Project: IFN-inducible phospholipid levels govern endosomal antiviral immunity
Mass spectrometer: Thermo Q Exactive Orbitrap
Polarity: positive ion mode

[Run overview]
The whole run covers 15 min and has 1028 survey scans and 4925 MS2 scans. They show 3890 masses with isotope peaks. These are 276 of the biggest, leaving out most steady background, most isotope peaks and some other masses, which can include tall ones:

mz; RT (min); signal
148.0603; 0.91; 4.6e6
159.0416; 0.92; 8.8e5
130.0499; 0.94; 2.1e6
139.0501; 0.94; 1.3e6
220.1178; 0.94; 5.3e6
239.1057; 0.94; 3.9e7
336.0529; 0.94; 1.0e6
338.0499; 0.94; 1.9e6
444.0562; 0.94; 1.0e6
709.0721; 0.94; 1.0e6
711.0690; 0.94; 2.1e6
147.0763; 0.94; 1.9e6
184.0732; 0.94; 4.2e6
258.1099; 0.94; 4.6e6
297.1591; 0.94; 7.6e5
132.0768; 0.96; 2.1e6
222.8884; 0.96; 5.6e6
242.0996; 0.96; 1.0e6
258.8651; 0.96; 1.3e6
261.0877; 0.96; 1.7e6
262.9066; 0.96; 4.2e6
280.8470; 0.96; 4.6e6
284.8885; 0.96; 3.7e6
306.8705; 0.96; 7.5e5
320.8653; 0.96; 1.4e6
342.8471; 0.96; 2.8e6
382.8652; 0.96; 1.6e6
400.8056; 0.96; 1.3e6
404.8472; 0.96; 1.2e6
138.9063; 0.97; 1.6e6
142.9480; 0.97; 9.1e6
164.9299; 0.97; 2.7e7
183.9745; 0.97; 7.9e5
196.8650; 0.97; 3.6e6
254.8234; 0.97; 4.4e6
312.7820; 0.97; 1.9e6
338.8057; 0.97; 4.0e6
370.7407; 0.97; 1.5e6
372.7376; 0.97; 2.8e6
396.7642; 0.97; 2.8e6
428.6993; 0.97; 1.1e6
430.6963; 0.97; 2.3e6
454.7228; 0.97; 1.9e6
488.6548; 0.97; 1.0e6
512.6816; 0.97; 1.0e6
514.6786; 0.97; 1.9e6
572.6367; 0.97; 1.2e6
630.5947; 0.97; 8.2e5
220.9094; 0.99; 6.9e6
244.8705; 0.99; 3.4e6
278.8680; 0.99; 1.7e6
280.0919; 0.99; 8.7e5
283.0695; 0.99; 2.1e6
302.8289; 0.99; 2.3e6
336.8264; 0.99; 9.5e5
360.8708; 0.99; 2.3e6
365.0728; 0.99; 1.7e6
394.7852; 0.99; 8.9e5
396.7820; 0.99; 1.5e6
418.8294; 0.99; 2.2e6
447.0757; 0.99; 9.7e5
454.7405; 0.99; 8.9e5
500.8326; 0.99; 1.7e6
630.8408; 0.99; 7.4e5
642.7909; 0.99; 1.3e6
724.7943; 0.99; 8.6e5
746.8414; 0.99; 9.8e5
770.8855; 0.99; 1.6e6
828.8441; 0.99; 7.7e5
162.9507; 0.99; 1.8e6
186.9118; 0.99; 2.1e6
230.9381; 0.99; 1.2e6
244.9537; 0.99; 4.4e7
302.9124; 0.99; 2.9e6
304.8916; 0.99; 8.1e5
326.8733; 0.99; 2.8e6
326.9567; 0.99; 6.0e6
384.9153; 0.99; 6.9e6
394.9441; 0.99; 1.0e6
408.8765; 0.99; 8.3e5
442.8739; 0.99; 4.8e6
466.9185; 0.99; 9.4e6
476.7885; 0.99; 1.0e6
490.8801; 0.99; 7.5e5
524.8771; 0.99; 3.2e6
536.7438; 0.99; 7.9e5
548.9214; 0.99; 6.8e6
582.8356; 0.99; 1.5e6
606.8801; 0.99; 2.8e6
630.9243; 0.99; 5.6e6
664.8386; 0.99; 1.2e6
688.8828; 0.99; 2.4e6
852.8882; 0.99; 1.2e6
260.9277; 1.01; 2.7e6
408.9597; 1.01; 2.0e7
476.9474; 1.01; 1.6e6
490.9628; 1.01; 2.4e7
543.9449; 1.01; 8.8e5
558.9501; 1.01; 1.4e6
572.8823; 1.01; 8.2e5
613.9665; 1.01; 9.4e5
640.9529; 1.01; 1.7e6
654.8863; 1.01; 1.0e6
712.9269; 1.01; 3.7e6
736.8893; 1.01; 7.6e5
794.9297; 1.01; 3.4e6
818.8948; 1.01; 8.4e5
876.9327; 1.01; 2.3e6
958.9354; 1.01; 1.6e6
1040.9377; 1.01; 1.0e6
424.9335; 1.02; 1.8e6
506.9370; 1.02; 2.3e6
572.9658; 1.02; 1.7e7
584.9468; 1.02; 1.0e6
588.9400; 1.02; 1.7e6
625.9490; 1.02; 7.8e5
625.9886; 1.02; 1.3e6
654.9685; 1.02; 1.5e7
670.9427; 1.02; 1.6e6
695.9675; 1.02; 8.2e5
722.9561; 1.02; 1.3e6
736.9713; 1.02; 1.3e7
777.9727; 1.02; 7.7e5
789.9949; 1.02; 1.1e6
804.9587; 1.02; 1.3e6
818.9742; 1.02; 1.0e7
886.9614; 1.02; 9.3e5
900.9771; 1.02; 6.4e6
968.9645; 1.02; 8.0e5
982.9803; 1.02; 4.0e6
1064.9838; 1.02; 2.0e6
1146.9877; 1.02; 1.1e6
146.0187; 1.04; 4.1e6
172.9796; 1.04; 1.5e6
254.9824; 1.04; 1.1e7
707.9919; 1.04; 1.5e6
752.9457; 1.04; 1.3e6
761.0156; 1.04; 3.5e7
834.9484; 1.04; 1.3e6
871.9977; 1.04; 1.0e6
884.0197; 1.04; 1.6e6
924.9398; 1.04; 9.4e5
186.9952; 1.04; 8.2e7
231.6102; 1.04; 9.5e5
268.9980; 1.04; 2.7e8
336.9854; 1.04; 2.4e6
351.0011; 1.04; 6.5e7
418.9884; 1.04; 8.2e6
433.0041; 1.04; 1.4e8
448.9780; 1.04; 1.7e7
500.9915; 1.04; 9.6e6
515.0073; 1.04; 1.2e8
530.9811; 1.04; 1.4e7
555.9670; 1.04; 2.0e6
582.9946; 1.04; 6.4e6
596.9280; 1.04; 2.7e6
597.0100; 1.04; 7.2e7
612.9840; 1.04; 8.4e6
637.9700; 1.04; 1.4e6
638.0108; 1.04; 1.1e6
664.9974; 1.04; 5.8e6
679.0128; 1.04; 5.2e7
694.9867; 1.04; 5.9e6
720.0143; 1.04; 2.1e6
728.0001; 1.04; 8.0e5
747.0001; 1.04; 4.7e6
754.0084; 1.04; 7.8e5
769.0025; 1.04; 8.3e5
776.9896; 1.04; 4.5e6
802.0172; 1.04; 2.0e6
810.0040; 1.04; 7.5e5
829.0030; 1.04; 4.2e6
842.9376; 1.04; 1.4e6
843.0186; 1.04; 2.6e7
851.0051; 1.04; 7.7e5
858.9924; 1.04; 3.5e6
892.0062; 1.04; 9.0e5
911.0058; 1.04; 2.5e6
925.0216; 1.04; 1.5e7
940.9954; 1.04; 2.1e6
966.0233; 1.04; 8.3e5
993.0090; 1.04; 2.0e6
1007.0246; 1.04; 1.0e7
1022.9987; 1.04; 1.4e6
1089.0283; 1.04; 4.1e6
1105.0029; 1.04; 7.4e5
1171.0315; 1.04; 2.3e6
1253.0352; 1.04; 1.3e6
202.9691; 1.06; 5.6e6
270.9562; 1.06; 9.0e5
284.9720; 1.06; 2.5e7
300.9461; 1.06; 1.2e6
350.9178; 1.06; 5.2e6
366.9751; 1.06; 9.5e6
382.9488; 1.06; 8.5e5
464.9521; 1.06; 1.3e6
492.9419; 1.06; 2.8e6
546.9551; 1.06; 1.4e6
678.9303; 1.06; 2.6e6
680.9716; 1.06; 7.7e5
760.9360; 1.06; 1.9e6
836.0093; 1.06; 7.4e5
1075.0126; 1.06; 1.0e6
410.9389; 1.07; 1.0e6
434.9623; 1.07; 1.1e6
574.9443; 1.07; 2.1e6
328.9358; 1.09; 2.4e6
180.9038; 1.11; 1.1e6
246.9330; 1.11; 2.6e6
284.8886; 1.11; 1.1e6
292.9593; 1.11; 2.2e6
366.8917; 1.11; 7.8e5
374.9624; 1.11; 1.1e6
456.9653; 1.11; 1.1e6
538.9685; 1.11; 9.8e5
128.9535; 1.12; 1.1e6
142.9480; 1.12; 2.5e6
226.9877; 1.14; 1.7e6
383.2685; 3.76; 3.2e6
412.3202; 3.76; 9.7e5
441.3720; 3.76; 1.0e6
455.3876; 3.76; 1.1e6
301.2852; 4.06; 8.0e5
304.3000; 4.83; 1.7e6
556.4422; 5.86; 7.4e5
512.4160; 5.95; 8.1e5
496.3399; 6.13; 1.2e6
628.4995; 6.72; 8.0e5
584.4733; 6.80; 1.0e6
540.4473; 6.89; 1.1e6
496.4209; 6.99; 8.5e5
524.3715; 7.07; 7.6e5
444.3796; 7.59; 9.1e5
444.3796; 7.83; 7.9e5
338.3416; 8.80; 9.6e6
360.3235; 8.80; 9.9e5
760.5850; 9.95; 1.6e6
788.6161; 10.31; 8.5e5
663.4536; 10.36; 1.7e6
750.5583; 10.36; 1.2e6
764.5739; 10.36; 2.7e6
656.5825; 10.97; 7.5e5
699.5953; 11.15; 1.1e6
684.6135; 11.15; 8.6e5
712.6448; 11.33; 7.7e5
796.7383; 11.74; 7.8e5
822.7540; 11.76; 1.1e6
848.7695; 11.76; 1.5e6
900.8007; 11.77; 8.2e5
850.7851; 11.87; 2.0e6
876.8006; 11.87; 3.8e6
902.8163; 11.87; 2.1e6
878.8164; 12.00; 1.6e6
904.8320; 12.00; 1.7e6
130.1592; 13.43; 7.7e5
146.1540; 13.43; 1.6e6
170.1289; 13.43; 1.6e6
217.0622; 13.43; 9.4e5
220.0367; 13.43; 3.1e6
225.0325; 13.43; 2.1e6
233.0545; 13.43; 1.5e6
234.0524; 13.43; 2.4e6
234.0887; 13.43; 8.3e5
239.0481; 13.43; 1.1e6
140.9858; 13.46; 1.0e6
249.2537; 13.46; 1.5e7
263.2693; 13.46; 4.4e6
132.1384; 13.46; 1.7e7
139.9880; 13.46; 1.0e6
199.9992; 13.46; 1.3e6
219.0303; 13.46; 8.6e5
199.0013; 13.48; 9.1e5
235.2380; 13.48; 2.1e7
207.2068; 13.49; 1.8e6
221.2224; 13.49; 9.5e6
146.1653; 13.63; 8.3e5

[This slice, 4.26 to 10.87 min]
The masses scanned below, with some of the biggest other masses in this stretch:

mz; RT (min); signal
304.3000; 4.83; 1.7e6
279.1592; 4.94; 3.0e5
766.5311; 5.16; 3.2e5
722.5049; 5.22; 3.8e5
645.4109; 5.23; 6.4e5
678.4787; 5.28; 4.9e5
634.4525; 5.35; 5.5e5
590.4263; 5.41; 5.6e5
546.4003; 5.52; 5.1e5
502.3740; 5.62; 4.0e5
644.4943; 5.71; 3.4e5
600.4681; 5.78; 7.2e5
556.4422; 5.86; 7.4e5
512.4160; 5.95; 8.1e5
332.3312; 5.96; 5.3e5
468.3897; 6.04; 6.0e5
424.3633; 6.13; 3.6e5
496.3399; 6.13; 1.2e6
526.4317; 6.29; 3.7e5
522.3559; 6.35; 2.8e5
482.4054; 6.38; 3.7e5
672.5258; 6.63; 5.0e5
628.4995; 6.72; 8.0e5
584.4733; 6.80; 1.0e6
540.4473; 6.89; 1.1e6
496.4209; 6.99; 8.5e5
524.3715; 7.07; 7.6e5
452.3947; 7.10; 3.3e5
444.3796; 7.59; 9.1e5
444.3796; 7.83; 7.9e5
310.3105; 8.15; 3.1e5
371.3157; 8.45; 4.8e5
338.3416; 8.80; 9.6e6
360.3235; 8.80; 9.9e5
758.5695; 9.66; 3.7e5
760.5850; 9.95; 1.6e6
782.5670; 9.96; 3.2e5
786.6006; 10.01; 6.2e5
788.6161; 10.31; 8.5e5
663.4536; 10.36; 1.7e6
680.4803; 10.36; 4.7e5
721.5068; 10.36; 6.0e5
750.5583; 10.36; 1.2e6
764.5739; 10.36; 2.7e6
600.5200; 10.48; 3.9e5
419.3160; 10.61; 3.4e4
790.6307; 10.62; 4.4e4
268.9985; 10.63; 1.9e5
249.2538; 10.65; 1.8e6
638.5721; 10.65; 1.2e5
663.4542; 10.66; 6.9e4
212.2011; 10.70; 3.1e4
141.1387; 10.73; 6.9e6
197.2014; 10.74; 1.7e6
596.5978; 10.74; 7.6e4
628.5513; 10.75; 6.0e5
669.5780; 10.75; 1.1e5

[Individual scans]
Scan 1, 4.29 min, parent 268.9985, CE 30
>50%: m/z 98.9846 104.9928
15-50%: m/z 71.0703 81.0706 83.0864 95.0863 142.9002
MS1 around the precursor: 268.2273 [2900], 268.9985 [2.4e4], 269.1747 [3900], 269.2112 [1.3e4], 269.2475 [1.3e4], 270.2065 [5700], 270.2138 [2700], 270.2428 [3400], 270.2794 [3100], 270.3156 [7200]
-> Reads as salt cluster ion (C6H9O6Na4+). Estimated probability 0.97. The spectrum may be mixed.

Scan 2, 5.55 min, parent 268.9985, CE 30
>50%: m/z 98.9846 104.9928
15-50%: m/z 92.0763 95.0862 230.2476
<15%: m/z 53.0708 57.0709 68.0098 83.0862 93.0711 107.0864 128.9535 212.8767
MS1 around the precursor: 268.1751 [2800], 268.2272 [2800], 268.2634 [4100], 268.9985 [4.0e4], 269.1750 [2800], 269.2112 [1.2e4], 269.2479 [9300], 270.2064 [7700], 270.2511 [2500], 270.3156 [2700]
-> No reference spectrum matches. No formula scored well.

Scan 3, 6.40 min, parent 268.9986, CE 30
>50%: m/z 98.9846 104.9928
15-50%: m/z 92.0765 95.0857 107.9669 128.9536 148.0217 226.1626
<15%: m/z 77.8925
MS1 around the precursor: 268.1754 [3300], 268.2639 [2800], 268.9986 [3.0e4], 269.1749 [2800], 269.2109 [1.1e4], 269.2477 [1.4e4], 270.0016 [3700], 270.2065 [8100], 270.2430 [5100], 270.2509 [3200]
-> Reads as salt cluster ion (C6H9O6Na4+). This scan alone may not settle the call. Estimated probability 0.95. The spectrum may be mixed.

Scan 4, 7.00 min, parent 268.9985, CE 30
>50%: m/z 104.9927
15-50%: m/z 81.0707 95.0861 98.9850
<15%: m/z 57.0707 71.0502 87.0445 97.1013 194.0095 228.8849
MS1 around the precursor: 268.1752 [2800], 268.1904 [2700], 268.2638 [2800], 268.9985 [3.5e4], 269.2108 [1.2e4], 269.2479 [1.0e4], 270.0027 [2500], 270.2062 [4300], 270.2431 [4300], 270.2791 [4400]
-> Reads as salt cluster ion (C6H9O6Na4+). This scan alone may not settle the call. Estimated probability 0.95.

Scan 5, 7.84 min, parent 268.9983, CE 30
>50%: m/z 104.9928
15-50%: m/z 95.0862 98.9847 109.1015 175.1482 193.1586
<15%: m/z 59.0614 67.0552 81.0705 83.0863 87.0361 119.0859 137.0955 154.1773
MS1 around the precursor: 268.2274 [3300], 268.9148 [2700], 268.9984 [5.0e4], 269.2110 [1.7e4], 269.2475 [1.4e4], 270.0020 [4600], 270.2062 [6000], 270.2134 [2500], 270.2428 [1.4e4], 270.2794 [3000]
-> Reads as salt cluster ion (C6H9O6Na4+). This scan alone may not settle the call. Estimated probability 0.95.

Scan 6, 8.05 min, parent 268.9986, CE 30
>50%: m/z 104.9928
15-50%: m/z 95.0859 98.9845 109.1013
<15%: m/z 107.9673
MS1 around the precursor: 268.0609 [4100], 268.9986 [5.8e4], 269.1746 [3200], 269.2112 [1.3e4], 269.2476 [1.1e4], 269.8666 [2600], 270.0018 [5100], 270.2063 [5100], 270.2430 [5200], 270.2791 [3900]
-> Reads as salt cluster ion (C6H9O6Na4+). This scan alone may not settle the call. Estimated probability 0.95.

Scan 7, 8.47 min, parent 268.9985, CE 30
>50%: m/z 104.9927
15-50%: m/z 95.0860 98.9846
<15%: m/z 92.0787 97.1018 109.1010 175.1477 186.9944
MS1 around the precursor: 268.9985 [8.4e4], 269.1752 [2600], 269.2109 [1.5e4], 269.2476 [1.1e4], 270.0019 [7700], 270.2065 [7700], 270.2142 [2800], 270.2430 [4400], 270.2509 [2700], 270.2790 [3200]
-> Reads as salt cluster ion (C6H9O6Na4+). Estimated probability 0.97.

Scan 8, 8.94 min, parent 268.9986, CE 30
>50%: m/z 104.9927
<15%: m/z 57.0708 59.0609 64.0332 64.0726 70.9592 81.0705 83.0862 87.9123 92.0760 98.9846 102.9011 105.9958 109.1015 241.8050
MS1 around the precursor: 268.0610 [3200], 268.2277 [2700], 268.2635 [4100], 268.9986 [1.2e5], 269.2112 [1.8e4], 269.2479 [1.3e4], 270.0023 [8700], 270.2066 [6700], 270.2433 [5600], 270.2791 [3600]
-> Reads as salt cluster ion (C6H9O6Na4+). Estimated probability 0.97.

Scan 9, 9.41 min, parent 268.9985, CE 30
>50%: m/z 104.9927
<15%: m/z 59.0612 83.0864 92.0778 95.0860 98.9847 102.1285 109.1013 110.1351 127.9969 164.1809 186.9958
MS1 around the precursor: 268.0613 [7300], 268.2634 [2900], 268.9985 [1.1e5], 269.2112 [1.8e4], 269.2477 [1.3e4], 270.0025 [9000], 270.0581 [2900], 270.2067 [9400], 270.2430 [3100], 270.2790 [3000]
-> Reads as salt cluster ion (C6H9O6Na4+). Estimated probability 0.97.

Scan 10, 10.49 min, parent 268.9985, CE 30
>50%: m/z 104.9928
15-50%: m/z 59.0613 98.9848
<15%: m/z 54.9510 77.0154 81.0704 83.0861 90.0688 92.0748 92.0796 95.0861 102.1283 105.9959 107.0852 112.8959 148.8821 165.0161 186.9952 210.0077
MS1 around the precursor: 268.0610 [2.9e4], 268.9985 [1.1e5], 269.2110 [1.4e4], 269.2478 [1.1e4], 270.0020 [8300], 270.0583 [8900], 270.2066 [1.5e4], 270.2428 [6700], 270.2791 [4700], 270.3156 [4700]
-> Reads as salt cluster ion (C6H9O6Na4+). Estimated probability 0.97.

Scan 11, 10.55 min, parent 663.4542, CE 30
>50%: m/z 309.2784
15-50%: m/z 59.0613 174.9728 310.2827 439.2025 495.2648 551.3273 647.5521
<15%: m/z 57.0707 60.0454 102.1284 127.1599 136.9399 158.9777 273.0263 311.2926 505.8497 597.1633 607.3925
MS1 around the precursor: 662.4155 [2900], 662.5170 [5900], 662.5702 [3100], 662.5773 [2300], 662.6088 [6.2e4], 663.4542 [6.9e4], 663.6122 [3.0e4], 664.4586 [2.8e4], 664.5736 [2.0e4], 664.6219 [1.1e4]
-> Best ion formula, uncertain: C42H64O4P+. Another ion of the same compound would help confirm this.

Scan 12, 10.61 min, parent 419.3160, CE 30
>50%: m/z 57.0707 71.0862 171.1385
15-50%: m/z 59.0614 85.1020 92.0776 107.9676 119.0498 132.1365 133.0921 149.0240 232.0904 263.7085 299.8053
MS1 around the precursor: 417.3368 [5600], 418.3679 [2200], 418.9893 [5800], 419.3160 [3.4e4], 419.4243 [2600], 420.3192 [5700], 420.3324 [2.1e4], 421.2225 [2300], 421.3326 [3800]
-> Likely formula C26H42O4 ([M+H]+, ion C26H43O4+). Estimated probability 0.82. Class: Benzene and substituted derivatives.
Peak assignments: 57.0707 = C4H9+ | 71.0862 = C5H11+ | 85.1020 = C6H13+ | 119.0498 = C8H7O+ | 149.0240 = C8H5O3+ | 171.1385 = C10H19O2+
Structure candidates for C26H42O4 [M+H]+, most likely first: Diisononyl phthalate, CC(C)CCCCCCOC(=O)c1ccccc1C(=O)OCCCCCCC(C)C, p=0.25 | Octyl decyl phthalate, CCCCCCCCCCOC(=O)c1ccccc1C(=O)OCCCCCCCC, p=0.14 | Maxacalcitol, C=C1C(=CC=C2CCCC3(C)C2CCC3C(C)OCCC(C)(C)O)CC(O)CC1O, p=0.11 | Dinonyl phthalate, CCCCCCCCCOC(=O)c1ccccc1C(=O)OCCCCCCCCC, p=0.07 | Bis(3,5,5-trimethylhexyl) phthalate, CC(CCOC(=O)c1ccccc1C(=O)OCCC(C)CC(C)(C)C)CC(C)(C)C, p=0.03 | other, p=0.40

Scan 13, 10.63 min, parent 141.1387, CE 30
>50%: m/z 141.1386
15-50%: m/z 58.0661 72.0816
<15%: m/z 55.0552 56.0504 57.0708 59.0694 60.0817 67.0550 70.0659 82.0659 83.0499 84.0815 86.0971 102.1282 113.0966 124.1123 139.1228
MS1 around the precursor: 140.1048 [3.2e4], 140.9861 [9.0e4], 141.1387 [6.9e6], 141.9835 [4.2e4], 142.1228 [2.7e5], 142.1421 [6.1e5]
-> Likely formula C8H16N2 ([M+H]+, ion C8H17N2+). Estimated probability 0.72.
Peak assignments: 56.0504 = C3H6N+ (loss of C5H11N) | 57.0708 = C4H9+ (loss of C4H8N2) | 58.0661 = C3H8N+ (loss of C5H9N) | 70.0659 = C4H8N+ (loss of C4H9N) | 72.0816 = C4H10N+ (loss of C4H7N) | 84.0815 = C5H10N+ (loss of C3H7N) | 86.0971 = C5H12N+ (loss of C3H5N) | 102.1282 = C6H16N+ (loss of C2HN) | 141.1386 = C8H17N2+ (precursor)

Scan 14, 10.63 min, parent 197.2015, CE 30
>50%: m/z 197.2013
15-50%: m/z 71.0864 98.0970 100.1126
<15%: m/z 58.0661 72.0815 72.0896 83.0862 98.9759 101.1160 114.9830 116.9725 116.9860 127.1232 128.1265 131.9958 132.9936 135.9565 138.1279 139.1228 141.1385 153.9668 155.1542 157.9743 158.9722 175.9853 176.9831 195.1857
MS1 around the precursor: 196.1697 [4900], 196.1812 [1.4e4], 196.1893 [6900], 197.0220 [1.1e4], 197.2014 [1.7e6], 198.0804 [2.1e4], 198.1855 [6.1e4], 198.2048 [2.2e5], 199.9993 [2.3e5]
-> Likely formula C12H24N2 ([M+H]+, ion C12H25N2+). Estimated probability 0.80.
Peak assignments: 58.0661 = C3H8N+ | 71.0864 = C5H11+ | 72.0815 = C4H10N+ | 83.0862 = C6H11+ | 98.0970 = C6H12N+ (loss of C6H13N) | 100.1126 = C6H14N+ (loss of C6H11N) | 127.1232 = C7H15N2+ (loss of C5H10) | 138.1279 = C9H16N+ (loss of C3H9N) | 139.1228 = C8H15N2+ (loss of C4H10) | 141.1385 = C8H17N2+ (loss of C4H8) | 155.1542 = C9H19N2+ (loss of C3H6) | 197.2013 = C12H25N2+ (precursor)

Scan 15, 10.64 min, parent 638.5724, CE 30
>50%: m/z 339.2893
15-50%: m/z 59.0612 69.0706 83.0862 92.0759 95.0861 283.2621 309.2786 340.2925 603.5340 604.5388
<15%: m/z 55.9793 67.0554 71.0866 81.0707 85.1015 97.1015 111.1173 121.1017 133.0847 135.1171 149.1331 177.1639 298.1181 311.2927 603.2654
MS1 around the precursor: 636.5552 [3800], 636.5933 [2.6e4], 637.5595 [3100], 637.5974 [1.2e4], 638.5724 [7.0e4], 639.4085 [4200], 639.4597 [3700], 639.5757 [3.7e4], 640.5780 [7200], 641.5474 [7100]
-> Fragments are those of a diacylglycerol. Mass fits DG 18:1_18:1, C39H72O5, as [M+NH4]+.
Peak assignments: 67.0554 = C5H7+ | 69.0706 = C5H9+ | 71.0866 = C5H11+ | 81.0707 = C6H9+ | 83.0862 = C6H11+ | 85.1015 = C6H13+ | 95.0861 = C7H11+ | 97.1015 = C7H13+ | 111.1173 = C8H15+ | 121.1017 = C9H13+ | 135.1171 = C10H15+ | 149.1331 = C11H17+ | 177.1639 = C13H21+

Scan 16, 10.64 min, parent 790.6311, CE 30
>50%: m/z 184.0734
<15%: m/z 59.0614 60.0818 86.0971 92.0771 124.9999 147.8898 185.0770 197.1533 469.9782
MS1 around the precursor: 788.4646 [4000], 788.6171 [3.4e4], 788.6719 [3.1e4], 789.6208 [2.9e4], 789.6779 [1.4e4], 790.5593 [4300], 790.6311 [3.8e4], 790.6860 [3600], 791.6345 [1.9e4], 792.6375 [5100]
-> Level 3: PC 36:0 | C44H88NO8P | [M+H]+.
Peak assignments: 86.0971 = C5H12N+ | 124.9999 = C2H6O4P+ | 184.0734 = C5H15NO4P+

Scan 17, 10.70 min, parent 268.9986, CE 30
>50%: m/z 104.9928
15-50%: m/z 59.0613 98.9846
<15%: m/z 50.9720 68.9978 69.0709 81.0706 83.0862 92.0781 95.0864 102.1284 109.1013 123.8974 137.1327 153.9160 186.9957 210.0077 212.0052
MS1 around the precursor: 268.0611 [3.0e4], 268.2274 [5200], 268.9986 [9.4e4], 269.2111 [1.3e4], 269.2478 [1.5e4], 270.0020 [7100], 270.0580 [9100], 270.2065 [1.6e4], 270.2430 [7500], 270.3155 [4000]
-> Reads as salt cluster ion (C6H9O6Na4+). Estimated probability 0.97.

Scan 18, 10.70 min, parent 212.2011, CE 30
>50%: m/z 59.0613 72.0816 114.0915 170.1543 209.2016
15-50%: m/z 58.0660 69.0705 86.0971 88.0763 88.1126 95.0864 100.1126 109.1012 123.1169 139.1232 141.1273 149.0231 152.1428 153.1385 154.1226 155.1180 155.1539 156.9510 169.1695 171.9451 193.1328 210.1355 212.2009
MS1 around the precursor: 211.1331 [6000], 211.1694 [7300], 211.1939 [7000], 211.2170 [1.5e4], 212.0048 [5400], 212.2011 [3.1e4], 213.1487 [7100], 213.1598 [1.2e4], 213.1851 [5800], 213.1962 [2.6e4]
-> Likely formula C13H25NO ([M+H]+, ion C13H26NO+). Estimated probability 0.80.
Peak assignments: 58.0660 = C3H8N+ | 69.0705 = C5H9+ | 72.0816 = C4H10N+ | 86.0971 = C5H12N+ | 88.0763 = C4H10NO+ | 88.1126 = C5H14N+ | 95.0864 = C7H11+ | 100.1126 = C6H14N+ | 109.1012 = C8H13+ | 114.0915 = C6H12NO+ (loss of C7H14) | 123.1169 = C9H15+ (loss of C4H11NO) | 141.1273 = C9H17O+ (loss of C4H9N) | 154.1226 = C9H16NO+ (loss of C4H10) | 170.1543 = C10H20NO+ (loss of C3H6) | 212.2009 = C13H26NO+ (precursor)

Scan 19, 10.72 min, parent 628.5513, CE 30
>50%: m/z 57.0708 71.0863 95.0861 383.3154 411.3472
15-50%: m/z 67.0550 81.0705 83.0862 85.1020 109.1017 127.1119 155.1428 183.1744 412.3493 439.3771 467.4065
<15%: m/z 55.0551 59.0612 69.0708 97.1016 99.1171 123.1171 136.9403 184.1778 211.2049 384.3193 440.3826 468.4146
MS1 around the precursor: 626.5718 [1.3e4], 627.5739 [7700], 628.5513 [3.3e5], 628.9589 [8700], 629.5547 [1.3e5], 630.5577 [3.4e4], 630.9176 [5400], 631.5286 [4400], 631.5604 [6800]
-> The ion is C37H74NO6+. Estimated probability 1.00. Class: Glycerolipids.
Peak assignments: 55.0551 = C4H7+ | 57.0708 = C4H9+ | 67.0550 = C5H7+ | 69.0708 = C5H9+ | 71.0863 = C5H11+ | 81.0705 = C6H9+ | 83.0862 = C6H11+ | 85.1020 = C6H13+ | 95.0861 = C7H11+ | 97.1016 = C7H13+ | 99.1171 = C7H15+ | 109.1017 = C8H13+ | 123.1171 = C9H15+ | 127.1119 = C8H15O+ | 155.1428 = C10H19O+ | 183.1744 = C12H23O+

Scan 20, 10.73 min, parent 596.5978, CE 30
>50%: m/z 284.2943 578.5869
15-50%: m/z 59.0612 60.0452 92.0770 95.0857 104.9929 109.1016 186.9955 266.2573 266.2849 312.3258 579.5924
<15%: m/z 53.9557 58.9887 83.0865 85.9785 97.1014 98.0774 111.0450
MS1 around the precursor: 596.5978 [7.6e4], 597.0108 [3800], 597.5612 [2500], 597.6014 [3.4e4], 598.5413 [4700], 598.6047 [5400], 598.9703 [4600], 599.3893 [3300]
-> Best ion formula, uncertain: C38H78NO3+. The call may need more than this one scan.

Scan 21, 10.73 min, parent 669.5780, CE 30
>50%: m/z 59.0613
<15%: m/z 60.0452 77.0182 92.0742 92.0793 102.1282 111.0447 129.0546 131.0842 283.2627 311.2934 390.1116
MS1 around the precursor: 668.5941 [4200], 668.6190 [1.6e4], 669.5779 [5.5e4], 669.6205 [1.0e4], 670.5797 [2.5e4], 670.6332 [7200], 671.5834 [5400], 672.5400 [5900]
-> The ion is C39H77N2O6+. Another ion of the same compound would help confirm this. Estimated probability 0.98.
Peak assignments: 59.0613 = C2H7N2+ | 111.0447 = C6H7O2+ | 129.0546 = C6H9O3+

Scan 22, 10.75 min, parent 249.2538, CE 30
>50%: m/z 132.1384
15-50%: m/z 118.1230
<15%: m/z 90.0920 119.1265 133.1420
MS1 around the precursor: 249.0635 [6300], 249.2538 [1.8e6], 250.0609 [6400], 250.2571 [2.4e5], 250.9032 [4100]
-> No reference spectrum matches. No formula scored well. By mass alone: 132.1384 C7H18NO+, 118.1230 C6H16NO+.

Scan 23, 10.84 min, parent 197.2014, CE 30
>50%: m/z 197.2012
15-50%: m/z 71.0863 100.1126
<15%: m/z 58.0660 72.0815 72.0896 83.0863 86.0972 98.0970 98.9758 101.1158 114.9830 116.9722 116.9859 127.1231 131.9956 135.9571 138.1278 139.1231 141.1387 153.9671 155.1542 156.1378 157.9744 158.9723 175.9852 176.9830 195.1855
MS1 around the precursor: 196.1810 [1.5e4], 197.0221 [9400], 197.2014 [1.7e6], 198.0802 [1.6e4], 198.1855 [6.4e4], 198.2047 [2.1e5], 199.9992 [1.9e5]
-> Likely formula C12H24N2 ([M+H]+, ion C12H25N2+). Estimated probability 0.80.
Peak assignments: 58.0660 = C3H8N+ | 71.0863 = C5H11+ | 72.0815 = C4H10N+ | 83.0863 = C6H11+ | 86.0972 = C5H12N+ | 98.0970 = C6H12N+ (loss of C6H13N) | 100.1126 = C6H14N+ (loss of C6H11N) | 127.1231 = C7H15N2+ (loss of C5H10) | 138.1278 = C9H16N+ (loss of C3H9N) | 139.1231 = C8H15N2+ (loss of C4H10) | 141.1387 = C8H17N2+ (loss of C4H8) | 155.1542 = C9H19N2+ (loss of C3H6) | 197.2012 = C12H25N2+ (precursor)

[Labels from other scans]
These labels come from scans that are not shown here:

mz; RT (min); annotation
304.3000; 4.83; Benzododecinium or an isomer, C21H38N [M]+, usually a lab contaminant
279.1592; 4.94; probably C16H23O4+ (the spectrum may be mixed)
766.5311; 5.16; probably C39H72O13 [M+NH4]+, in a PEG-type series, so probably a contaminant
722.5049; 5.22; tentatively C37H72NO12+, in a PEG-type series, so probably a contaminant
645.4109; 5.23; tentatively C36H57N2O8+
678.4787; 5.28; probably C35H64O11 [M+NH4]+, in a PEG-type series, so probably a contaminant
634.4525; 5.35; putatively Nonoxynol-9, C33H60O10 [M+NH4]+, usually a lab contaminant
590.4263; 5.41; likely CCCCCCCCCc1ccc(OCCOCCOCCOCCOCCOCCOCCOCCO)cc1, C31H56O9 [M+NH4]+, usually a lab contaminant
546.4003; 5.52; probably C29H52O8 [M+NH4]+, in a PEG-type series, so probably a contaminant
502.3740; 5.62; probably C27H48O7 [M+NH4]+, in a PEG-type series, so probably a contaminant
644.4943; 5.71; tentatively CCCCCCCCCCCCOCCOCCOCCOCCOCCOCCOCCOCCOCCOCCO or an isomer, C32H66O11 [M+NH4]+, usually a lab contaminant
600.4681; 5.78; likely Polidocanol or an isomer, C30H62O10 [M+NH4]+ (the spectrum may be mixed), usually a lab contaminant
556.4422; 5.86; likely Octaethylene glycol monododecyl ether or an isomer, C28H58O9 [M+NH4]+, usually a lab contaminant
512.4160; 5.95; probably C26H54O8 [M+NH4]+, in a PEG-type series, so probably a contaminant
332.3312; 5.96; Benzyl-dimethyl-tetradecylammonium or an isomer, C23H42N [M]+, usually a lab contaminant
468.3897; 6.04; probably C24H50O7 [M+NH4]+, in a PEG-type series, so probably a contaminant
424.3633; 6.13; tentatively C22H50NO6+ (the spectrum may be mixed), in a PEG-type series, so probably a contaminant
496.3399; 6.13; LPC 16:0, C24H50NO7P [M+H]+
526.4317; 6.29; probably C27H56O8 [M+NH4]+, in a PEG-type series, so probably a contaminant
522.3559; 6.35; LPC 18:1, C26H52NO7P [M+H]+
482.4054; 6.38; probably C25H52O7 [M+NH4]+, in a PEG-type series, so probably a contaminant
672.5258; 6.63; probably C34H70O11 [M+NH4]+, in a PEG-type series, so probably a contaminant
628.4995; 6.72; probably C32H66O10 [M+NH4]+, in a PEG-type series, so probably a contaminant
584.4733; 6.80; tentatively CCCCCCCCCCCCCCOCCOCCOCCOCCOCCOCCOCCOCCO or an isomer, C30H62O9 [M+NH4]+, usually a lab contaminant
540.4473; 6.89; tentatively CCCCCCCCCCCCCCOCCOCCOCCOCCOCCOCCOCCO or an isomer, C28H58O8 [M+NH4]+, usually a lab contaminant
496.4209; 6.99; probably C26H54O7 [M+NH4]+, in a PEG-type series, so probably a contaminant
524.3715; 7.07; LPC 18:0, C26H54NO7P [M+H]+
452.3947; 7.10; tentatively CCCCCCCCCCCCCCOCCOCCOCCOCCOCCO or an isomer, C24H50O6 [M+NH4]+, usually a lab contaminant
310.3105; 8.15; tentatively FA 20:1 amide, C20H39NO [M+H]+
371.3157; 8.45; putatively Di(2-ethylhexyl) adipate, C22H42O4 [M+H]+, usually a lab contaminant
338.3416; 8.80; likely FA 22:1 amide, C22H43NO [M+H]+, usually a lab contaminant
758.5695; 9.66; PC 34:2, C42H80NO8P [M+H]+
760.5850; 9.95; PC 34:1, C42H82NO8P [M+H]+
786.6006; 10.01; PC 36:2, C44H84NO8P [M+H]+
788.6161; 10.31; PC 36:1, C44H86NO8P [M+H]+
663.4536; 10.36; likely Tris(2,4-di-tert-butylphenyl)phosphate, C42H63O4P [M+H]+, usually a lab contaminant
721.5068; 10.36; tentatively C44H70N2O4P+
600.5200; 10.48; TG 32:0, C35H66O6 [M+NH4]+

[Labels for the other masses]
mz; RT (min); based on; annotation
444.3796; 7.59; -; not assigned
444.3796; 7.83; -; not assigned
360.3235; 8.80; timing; probably [M+Na]+ of the molecule that gives 338.3416 (likely FA 22:1 amide), usually a lab contaminant
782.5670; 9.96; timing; probably [M+Na]+ of the molecule that gives 760.5850 (PC 34:1)
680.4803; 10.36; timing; probably [M+NH4]+ of the molecule that gives 663.4536 (likely Tris(2,4-di-tert-butylphenyl)phosphate), usually a lab contaminant
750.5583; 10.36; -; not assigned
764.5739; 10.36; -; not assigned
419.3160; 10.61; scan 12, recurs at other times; probably C26H42O4 [M+H]+ (perhaps background, or a peak's tail)
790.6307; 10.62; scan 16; PC 36:0, C44H88NO8P [M+H]+
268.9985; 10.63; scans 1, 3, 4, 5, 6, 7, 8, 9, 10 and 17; probably a salt cluster ion
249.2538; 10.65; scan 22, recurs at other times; not assigned (perhaps background, or a peak's tail)
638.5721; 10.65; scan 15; DG 18:1_18:1, C39H72O5 [M+NH4]+
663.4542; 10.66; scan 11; tentatively C42H64O4P+
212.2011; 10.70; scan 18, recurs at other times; probably C13H25NO [M+H]+ (perhaps background, or a peak's tail)
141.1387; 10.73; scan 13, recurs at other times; probably C8H16N2 [M+H]+ (perhaps background, or a peak's tail)
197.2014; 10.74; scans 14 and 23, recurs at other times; probably C12H24N2 [M+H]+ (perhaps background, or a peak's tail)
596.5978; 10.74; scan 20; tentatively C38H78NO3+
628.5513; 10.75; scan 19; C37H74NO6+
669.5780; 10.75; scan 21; probably C39H77N2O6+

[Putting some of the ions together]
- At 8.80 min, 2 masses probably come from one molecule, likely FA 22:1 amide (C22H43NO), usually a lab contaminant: 338.3416 [M+H]+ and 360.3235 [M+Na]+.
- At 9.95 min, 2 masses probably come from one molecule, PC 34:1 (C42H82NO8P): 760.5850 [M+H]+ and 782.5670 [M+Na]+.
- At 10.36 min, 2 masses probably come from one molecule, likely Tris(2,4-di-tert-butylphenyl)phosphate (C42H63O4P), usually a lab contaminant: 663.4536 [M+H]+ and 680.4803 [M+NH4]+.